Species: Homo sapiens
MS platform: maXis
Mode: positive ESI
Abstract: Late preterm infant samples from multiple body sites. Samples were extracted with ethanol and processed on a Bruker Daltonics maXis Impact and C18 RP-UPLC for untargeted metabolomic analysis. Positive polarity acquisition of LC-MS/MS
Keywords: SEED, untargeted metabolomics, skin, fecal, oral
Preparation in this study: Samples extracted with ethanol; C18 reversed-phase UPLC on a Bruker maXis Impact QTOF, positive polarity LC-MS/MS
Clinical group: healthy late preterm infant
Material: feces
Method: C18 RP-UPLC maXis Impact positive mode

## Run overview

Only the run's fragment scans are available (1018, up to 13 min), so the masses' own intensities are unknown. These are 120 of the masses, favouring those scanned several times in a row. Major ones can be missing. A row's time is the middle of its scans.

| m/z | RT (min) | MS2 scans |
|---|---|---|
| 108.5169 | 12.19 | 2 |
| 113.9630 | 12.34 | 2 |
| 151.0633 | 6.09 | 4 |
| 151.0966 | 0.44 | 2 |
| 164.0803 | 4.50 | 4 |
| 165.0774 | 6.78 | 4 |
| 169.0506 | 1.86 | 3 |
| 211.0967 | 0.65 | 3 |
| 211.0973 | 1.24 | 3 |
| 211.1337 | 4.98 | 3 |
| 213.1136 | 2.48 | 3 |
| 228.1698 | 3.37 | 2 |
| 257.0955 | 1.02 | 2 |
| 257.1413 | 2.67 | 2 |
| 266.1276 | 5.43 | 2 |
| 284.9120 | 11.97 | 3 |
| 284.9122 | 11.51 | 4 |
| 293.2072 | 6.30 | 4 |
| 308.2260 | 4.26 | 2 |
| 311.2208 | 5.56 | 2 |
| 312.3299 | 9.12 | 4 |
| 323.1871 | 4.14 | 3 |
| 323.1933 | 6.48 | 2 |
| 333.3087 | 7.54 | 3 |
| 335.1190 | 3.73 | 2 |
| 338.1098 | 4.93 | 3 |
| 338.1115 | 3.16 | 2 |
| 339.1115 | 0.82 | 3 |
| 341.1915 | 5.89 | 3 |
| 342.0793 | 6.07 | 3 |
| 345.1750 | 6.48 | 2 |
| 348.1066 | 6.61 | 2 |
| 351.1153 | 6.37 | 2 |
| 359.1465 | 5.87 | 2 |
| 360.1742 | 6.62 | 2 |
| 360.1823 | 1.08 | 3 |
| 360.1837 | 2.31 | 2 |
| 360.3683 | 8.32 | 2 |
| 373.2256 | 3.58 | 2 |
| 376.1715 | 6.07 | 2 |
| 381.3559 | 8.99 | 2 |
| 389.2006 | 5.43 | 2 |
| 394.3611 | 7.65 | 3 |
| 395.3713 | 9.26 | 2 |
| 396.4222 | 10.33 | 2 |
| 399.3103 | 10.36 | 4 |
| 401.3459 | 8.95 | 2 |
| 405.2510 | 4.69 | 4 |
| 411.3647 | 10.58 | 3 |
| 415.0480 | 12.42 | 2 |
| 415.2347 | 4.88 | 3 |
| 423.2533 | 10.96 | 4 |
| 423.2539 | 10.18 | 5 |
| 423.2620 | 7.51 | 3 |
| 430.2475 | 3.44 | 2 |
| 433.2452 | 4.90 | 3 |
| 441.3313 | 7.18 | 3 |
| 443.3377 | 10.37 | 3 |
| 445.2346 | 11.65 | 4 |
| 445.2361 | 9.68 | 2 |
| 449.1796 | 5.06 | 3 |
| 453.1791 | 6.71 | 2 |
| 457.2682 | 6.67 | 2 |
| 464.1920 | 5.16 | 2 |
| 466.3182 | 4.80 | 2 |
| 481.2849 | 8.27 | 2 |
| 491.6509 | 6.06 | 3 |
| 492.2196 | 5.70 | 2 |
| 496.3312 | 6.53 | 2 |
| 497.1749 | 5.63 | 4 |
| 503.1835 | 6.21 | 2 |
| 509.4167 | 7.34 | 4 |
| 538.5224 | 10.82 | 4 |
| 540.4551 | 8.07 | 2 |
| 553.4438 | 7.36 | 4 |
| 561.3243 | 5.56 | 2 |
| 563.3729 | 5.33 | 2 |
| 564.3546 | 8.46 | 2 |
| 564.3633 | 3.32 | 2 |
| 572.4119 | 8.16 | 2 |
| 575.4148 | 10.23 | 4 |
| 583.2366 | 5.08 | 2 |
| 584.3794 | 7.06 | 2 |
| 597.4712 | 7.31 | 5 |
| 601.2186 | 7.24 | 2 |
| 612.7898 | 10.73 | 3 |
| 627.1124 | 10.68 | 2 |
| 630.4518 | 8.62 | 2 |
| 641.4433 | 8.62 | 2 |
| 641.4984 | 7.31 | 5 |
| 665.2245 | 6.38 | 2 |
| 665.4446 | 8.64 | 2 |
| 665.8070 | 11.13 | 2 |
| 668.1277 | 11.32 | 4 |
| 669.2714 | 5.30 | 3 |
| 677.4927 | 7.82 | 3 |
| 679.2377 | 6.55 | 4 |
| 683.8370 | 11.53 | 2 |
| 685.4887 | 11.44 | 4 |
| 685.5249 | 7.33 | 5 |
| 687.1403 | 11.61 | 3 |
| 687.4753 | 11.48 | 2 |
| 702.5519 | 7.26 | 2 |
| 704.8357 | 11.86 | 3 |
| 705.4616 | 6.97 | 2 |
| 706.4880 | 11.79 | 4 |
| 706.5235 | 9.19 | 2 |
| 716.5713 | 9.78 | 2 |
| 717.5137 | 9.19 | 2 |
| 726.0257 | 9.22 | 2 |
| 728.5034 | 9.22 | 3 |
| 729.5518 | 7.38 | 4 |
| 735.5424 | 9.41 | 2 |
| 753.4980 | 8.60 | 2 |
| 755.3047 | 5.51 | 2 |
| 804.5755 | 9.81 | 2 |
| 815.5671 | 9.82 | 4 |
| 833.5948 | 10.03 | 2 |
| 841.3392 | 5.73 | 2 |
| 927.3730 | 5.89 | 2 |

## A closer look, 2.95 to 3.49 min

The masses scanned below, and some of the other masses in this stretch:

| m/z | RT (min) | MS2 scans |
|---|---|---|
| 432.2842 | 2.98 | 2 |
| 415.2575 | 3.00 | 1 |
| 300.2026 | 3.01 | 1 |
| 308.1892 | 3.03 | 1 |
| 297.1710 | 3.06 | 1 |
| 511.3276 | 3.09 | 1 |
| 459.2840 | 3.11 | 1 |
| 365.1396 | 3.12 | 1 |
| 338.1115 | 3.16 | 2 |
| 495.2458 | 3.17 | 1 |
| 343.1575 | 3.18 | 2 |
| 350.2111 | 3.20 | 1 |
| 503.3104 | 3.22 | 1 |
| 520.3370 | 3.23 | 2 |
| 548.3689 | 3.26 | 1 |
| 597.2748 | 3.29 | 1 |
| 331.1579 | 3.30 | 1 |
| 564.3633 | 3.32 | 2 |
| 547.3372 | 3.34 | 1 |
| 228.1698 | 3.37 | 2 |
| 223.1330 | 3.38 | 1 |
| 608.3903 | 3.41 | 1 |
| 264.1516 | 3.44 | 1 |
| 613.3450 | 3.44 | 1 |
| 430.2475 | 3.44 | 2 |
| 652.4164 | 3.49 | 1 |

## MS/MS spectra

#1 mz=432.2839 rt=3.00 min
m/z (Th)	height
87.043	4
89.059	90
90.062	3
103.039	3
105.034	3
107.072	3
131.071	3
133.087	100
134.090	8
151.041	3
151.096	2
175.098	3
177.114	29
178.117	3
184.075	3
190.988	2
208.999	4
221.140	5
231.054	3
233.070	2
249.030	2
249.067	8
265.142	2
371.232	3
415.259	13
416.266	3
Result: Likely Nonaethylene glycol, OCCOCCOCCOCCOCCOCCOCCOCCOCCO (C18H38O10, [M+NH4]+). Confidence 0.85. Likely class: Organooxygen compounds.
Structure candidates for C18H38O10 [M+NH4]+, most likely first: Nonaethylene glycol, OCCOCCOCCOCCOCCOCCOCCOCCOCCO, p=0.85; something else, p=0.15
Peak assignments: 89.059 = C4H9O2+ (*CCOCCO); 133.087 = C6H13O3+ (*CCOCCOCCO); 177.114 = C8H17O4+ (*CCOCCOCCOCCO); 221.140 = C10H21O5+ (*CCOCCOCCOCCOCCO)

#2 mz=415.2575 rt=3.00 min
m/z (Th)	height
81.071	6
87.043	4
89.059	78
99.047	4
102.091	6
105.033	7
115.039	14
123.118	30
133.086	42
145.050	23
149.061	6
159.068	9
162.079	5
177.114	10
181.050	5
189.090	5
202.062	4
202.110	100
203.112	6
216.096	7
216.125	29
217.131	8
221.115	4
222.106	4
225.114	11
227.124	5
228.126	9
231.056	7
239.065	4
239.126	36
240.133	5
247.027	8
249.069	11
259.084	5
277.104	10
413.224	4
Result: Comes out with scan 1, and the two masses fit one molecule, C18H38O10, as [M+NH4]+ there and [M+H]+ here. That would make the ion C18H39O10+.
Peak assignments: 81.071 = C6H9+; 89.059 = C4H9O2+; 105.033 = C7H5O+; 115.039 = C5H7O3+; 123.118 = C9H15+; 133.086 = C6H13O3+; 145.050 = C6H9O4+; 149.061 = C9H9O2+; 177.114 = C8H17O4+; 181.050 = C9H9O4+; 225.114 = C12H17O4+

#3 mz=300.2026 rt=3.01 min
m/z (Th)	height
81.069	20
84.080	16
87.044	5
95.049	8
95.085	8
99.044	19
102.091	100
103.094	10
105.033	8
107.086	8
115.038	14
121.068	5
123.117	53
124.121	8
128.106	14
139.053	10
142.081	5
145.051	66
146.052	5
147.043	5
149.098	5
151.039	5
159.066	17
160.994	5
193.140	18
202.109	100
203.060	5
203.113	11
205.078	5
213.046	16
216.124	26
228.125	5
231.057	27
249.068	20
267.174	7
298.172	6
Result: Probably not a sample metabolite as such: magnesium adduct ion, MgC12H31NO4Na+. Confidence 0.56.

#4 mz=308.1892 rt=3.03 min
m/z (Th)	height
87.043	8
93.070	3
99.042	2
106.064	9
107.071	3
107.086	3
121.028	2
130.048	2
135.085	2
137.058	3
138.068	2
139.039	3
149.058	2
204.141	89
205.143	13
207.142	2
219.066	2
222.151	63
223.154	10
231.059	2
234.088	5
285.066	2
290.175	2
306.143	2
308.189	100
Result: Ion C17H26NO4+, likely [M+H]+ of C17H25NO4; structure open. This scan alone may not settle the call. Confidence 0.73.
Structure candidates for C17H25NO4 [M+H]+, most likely first: O=C(O)CCCCCCCC1NCCc2cc(O)c(O)cc21, p=0.35; NCC1OC(C2CCCOCCC2)Cc2c1ccc(O)c2O, p=0.05; CCC1CCCC(C2Cc3c(ccc(O)c3O)C(CN)O2)O1, p=0.04; NCC1OC(C2CCCC(CO)C2)Cc2c1ccc(O)c2O, p=0.03; something else, p=0.53
Peak assignments: 87.043 = C4H7O2+; 204.141 = C13H18NO+; 222.151 = C13H20NO2+ loss of C4H6O2; 308.189 = precursor

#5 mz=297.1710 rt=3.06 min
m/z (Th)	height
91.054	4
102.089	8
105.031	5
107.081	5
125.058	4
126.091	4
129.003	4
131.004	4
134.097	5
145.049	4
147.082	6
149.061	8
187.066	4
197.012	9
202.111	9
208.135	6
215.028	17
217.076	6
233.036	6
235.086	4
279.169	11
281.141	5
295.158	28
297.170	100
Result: Small ions: 134.097 C9H12N+.

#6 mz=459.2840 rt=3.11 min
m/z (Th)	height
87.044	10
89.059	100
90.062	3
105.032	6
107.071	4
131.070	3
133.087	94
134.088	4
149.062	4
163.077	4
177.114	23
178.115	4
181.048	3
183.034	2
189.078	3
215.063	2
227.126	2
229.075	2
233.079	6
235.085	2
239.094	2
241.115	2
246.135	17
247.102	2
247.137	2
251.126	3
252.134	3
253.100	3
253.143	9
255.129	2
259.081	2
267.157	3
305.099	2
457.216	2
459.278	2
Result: Best ion formula, uncertain: C20H43O11+. This scan alone may not settle the call. Confidence 0.82.
Peak assignments: 87.044 = C4H7O2+; 133.087 = C6H13O3+; 177.114 = C8H17O4+; 459.278 = precursor

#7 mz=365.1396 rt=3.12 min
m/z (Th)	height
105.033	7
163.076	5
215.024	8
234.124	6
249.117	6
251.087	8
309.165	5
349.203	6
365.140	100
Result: Best ion formula, uncertain: C20H22NaO5+. This scan alone may not settle the call.

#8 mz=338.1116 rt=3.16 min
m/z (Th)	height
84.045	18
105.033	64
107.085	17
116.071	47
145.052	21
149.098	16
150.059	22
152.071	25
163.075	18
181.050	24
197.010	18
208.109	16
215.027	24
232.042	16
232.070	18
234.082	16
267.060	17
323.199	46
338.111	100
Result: Small ions: 149.098 C10H13O+, 116.071 C5H10NO2+, 84.045 C4H6NO+.

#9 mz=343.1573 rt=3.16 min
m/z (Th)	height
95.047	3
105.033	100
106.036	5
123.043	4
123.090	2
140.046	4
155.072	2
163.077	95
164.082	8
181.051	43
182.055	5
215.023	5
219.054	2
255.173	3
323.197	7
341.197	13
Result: [M+H]+ of C20H22O5; a weak lead is Di(propylene glycol) dibenzoate, CC(COCC(C)OC(=O)c1ccccc1)OC(=O)c1ccccc1 or something close to it. This scan alone may not settle the call. Confidence 0.69.
Structure candidates for C20H22O5 [M+H]+, most likely first: Di(propylene glycol) dibenzoate, CC(COCC(C)OC(=O)c1ccccc1)OC(=O)c1ccccc1, p=0.38; 3-(3-benzoyloxypropoxy)propyl benzoate, O=C(OCCCOCCCOC(=O)c1ccccc1)c1ccccc1, p=0.08; 2-(2-benzoyloxypropoxy)propyl benzoate, CC(COC(=O)c1ccccc1)OCC(C)OC(=O)c1ccccc1, p=0.07; 3-(2-benzoyloxypropoxy)propyl benzoate, CC(COCCCOC(=O)c1ccccc1)OC(=O)c1ccccc1, p=0.03; something else, p=0.44
Peak assignments: 105.033 = C7H5O+; 163.077 = C10H11O2+; 181.051 = C9H9O4+

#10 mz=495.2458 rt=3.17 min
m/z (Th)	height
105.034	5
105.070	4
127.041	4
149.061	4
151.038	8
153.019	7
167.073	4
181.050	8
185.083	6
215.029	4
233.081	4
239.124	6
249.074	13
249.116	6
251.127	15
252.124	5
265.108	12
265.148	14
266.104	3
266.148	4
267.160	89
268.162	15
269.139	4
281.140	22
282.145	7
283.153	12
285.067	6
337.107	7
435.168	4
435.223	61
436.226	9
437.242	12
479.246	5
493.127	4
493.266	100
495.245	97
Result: Best ion formula, uncertain: C20H40NaO12+. This scan alone may not settle the call. Confidence 0.75.
Peak assignments: 105.034 = C7H5O+; 105.070 = C8H9+; 149.061 = C9H9O2+; 153.019 = C7H5O4+; 181.050 = C9H9O4+; 265.108 = C14H17O5+; 267.160 = C15H23O4+; 283.153 = C13H24NaO5+; 435.223 = C18H36NaO10+ loss of C2H4O2; 437.242 = C20H37O10+; 495.245 = precursor

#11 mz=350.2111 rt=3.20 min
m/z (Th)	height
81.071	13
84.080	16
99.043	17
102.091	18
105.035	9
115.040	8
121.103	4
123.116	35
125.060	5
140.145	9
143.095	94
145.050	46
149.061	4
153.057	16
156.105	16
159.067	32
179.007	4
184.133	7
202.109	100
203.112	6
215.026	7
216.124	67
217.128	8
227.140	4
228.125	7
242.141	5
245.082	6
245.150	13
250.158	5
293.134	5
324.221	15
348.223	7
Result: Best ion formula, uncertain: C18H28N3O4+. This scan alone may not settle the call. Confidence 0.73.
Structure candidates for C18H27N3O4 [M+H]+, most likely first: Ile-Ala-Phe, CCC(C)C(N)C(=O)NC(C)C(=O)NC(Cc1ccccc1)C(=O)O, p=0.45; Leu-Ala-Phe, CC(C)CC(N)C(=O)NC(C)C(=O)NC(Cc1ccccc1)C(=O)O, p=0.04; something else, p=0.51
Peak assignments: 81.071 = C6H9+; 84.080 = C5H10N+; 102.091 = C5H12NO+; 105.035 = C7H5O+; 115.040 = C5H7O3+; 125.060 = C7H9O2+; 140.145 = C9H18N+; 145.050 = C6H9O4+; 149.061 = C9H9O2+; 159.067 = C7H11O4+; 184.133 = C10H18NO2+; 202.109 = C9H16NO4+; 216.124 = C10H18NO4+; 227.140 = C11H19N2O3+; 228.125 = C11H18NO4+; 242.141 = C12H20NO4+; 245.150 = C11H21N2O4+

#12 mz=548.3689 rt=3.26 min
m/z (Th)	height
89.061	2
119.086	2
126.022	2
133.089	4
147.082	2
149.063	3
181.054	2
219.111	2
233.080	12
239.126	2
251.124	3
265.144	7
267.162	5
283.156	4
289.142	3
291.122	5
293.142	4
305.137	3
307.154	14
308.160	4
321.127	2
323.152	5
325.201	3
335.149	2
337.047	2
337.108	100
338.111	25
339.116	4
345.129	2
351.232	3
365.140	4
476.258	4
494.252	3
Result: Ion formula C24H54NO12+; adduct and structure open. This scan alone may not settle the call. Some main peaks are unassigned, so the spectrum may be mixed.

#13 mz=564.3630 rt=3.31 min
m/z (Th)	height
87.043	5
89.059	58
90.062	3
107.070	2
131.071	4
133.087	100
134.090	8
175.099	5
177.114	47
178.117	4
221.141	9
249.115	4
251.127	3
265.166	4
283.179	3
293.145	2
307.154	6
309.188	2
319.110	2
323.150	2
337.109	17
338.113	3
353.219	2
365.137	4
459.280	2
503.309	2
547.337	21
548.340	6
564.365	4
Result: Tentative: dodecaethylene glycol (C24H50O13, [M+NH4]+), OCCOCCOCCOCCOCCOCCOCCOCCOCCOCCOCCOCCO, or a close isomer. (Organic oxygen compounds / Organooxygen compounds).
Peak assignments: 89.059 = C4H9O2+; 131.071 = C6H11O3+; 133.087 = C6H13O3+; 177.114 = C8H17O4+; 221.141 = C10H21O5+; 265.166 = C12H25O6+; 309.188 = C21H25O2+; 547.337 = C24H51O13+ loss of NH3; 564.365 = precursor

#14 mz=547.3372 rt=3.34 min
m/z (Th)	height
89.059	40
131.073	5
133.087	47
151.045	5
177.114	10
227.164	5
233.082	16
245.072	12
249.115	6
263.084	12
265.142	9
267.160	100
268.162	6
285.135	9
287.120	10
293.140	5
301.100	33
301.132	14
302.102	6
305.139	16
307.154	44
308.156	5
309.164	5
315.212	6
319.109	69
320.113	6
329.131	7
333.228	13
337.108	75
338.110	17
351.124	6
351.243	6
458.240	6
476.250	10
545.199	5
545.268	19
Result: Appears at about the same time as scan 13, and together they fit one molecule, C24H50O13, as [M+NH4]+ there and [M+H]+ here. The ion is then C24H51O13+.

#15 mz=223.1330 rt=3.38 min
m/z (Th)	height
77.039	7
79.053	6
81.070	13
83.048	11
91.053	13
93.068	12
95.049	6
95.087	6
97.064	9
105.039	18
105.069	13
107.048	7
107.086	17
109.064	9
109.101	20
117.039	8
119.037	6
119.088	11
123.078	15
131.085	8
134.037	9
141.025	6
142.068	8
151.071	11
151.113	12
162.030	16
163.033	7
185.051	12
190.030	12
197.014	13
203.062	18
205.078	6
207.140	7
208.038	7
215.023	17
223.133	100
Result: Best ion formula, uncertain: C13H19O3+. This scan alone may not settle the call.

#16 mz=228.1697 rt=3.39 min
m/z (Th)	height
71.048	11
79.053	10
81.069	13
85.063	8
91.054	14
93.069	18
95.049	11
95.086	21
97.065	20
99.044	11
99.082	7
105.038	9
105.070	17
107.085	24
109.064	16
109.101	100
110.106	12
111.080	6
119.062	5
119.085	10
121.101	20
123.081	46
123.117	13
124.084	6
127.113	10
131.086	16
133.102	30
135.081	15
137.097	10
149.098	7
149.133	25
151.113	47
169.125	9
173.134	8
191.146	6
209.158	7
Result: Ion C13H23O3+, likely [M+H]+ of C13H22O3; structure open. The selected precursor is its M+1 isotope peak. Confidence 0.74.

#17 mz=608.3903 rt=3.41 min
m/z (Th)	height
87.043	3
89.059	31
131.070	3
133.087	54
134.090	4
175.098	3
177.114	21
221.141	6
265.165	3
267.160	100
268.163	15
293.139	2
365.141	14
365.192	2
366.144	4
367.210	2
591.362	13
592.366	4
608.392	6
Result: Likely HO-PEG13-OH, OCCOCCOCCOCCOCCOCCOCCOCCOCCOCCOCCOCCOCCO (C26H54O14, [M+NH4]+). Confidence 0.72. Likely class: Organooxygen compounds.
Structure candidates for C26H54O14 [M+NH4]+, most likely first: HO-PEG13-OH, OCCOCCOCCOCCOCCOCCOCCOCCOCCOCCOCCOCCOCCO, p=0.72; something else, p=0.28
Peak assignments: 89.059 = C4H9O2+ (*CCOCCO); 133.087 = C6H13O3+ (*CCOCCOCCO); 177.114 = C8H17O4+ (*CCOCCOCCOCCO); 267.160 = C15H23O4+; 591.362 = C26H55O14+ loss of NH3; 608.392 = precursor

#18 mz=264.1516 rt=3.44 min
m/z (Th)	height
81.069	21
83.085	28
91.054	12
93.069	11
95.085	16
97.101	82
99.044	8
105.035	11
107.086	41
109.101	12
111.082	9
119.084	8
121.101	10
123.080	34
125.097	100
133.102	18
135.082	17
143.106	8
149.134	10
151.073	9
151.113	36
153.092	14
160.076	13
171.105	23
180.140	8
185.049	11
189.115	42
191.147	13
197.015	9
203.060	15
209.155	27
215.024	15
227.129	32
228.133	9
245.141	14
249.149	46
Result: Small ions: 149.134 C11H17+, 133.102 C10H13+, 107.086 C8H11+, 97.101 C7H13+, 83.085 C6H11+.

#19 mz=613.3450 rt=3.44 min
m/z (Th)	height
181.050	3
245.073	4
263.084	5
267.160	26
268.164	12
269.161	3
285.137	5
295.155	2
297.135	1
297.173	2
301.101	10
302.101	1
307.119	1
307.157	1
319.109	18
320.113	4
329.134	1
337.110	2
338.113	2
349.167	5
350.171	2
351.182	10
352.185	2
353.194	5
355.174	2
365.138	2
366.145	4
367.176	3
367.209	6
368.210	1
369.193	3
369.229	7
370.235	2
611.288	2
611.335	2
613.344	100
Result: Elutes with scan 17, and the two masses fit one molecule, C26H54O14, as [M+NH4]+ there and [M+Na]+ here. So this ion is probably C26H54NaO14+.

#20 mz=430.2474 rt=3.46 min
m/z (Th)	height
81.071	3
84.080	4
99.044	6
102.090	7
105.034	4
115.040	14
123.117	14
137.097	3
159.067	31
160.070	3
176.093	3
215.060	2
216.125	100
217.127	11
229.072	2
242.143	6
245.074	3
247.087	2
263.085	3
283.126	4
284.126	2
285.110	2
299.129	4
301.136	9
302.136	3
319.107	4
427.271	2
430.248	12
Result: Likely COC(=O)CCC(=O)OCCN1C(C)(C)CC(OC(=O)CCC(=O)OC)CC1(C)C (C21H35NO8, [M+H]+). Confidence 0.76. Likely class: Carboxylic acids and derivatives.
Structure candidates for C21H35NO8 [M+H]+, most likely first: COC(=O)CCC(=O)OCCN1C(C)(C)CC(OC(=O)CCC(=O)OC)CC1(C)C, p=0.76; something else, p=0.24
Peak assignments: 99.044 = C5H7O2+; 115.040 = C5H7O3+ (*C(=O)CCC(=O)OC); 123.117 = C9H15+; 159.067 = C7H11O4+ (*CCOC(=O)CCC(=O)OC); 216.125 = C10H18NO4+; 299.129 = C18H19O4+; 430.248 = precursor

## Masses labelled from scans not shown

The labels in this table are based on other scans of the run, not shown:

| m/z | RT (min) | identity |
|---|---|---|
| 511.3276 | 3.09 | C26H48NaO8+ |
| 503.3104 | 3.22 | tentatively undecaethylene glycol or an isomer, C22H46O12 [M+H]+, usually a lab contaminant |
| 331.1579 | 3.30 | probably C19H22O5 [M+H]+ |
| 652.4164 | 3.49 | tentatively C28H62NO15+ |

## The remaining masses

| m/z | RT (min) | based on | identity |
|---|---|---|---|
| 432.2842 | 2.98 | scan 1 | likely Nonaethylene glycol, C18H38O10 [M+NH4]+, usually a lab contaminant |
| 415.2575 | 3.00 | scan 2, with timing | probably [M+H]+ of the molecule that gives 432.2842 (likely Nonaethylene glycol), usually a lab contaminant |
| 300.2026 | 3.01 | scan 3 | probably a magnesium adduct ion |
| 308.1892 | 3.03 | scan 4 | probably C17H25NO4 [M+H]+ |
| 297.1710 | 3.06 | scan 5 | not assigned |
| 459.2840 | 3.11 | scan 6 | tentatively C20H43O11+, in a PEG-type series, so probably a contaminant |
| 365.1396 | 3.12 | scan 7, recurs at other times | tentatively C20H22NaO5+ (perhaps background, or a peak's tail) |
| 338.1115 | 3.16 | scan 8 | not assigned |
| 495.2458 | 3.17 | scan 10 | tentatively C20H40NaO12+ |
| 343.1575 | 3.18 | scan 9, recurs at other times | tentatively Di(propylene glycol) dibenzoate or an isomer, C20H22O5 [M+H]+, usually a lab contaminant (perhaps background, or a peak's tail) |
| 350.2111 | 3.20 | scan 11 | tentatively C18H28N3O4+ |
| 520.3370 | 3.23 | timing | probably [M+NH4]+ of the molecule that gives 503.3104 (tentatively undecaethylene glycol or an isomer), usually a lab contaminant |
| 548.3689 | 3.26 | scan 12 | probably C24H54NO12+ (the spectrum may be mixed) |
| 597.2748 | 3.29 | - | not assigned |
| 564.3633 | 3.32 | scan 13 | tentatively dodecaethylene glycol or an isomer, C24H50O13 [M+NH4]+, usually a lab contaminant |
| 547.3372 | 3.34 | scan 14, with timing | probably [M+H]+ of the molecule that gives 564.3633 (tentatively dodecaethylene glycol or an isomer), usually a lab contaminant |
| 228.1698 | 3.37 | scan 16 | perhaps an isotope peak of C13H23O3+ |
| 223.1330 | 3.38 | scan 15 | tentatively C13H19O3+ |
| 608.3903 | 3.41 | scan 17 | likely HO-PEG13-OH, C26H54O14 [M+NH4]+, usually a lab contaminant |
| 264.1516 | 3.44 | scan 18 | not assigned |
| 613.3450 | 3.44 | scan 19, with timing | probably [M+Na]+ of the molecule that gives 608.3903 (likely HO-PEG13-OH), usually a lab contaminant |
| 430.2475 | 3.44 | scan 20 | likely COC(=O)CCC(=O)OCCN1C(C)(C)CC(OC(=O)CCC(=O)OC)CC1(C)C, C21H35NO8 [M+H]+, usually a lab contaminant |

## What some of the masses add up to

- At 2.98 min, 2 masses probably come from one molecule, likely Nonaethylene glycol (C18H38O10), usually a lab contaminant: 432.2842 [M+NH4]+ and 415.2575 [M+H]+.
- At 3.22 min, 2 masses probably come from one molecule, tentatively undecaethylene glycol or an isomer (C22H46O12), usually a lab contaminant: 503.3104 [M+H]+ and 520.3370 [M+NH4]+.
- At 3.32 min, 2 masses probably come from one molecule, tentatively dodecaethylene glycol or an isomer (C24H50O13), usually a lab contaminant: 564.3633 [M+NH4]+ and 547.3372 [M+H]+.
- At 3.41 min, 2 masses probably come from one molecule, likely HO-PEG13-OH (C26H54O14), usually a lab contaminant: 608.3903 [M+NH4]+ and 613.3450 [M+Na]+.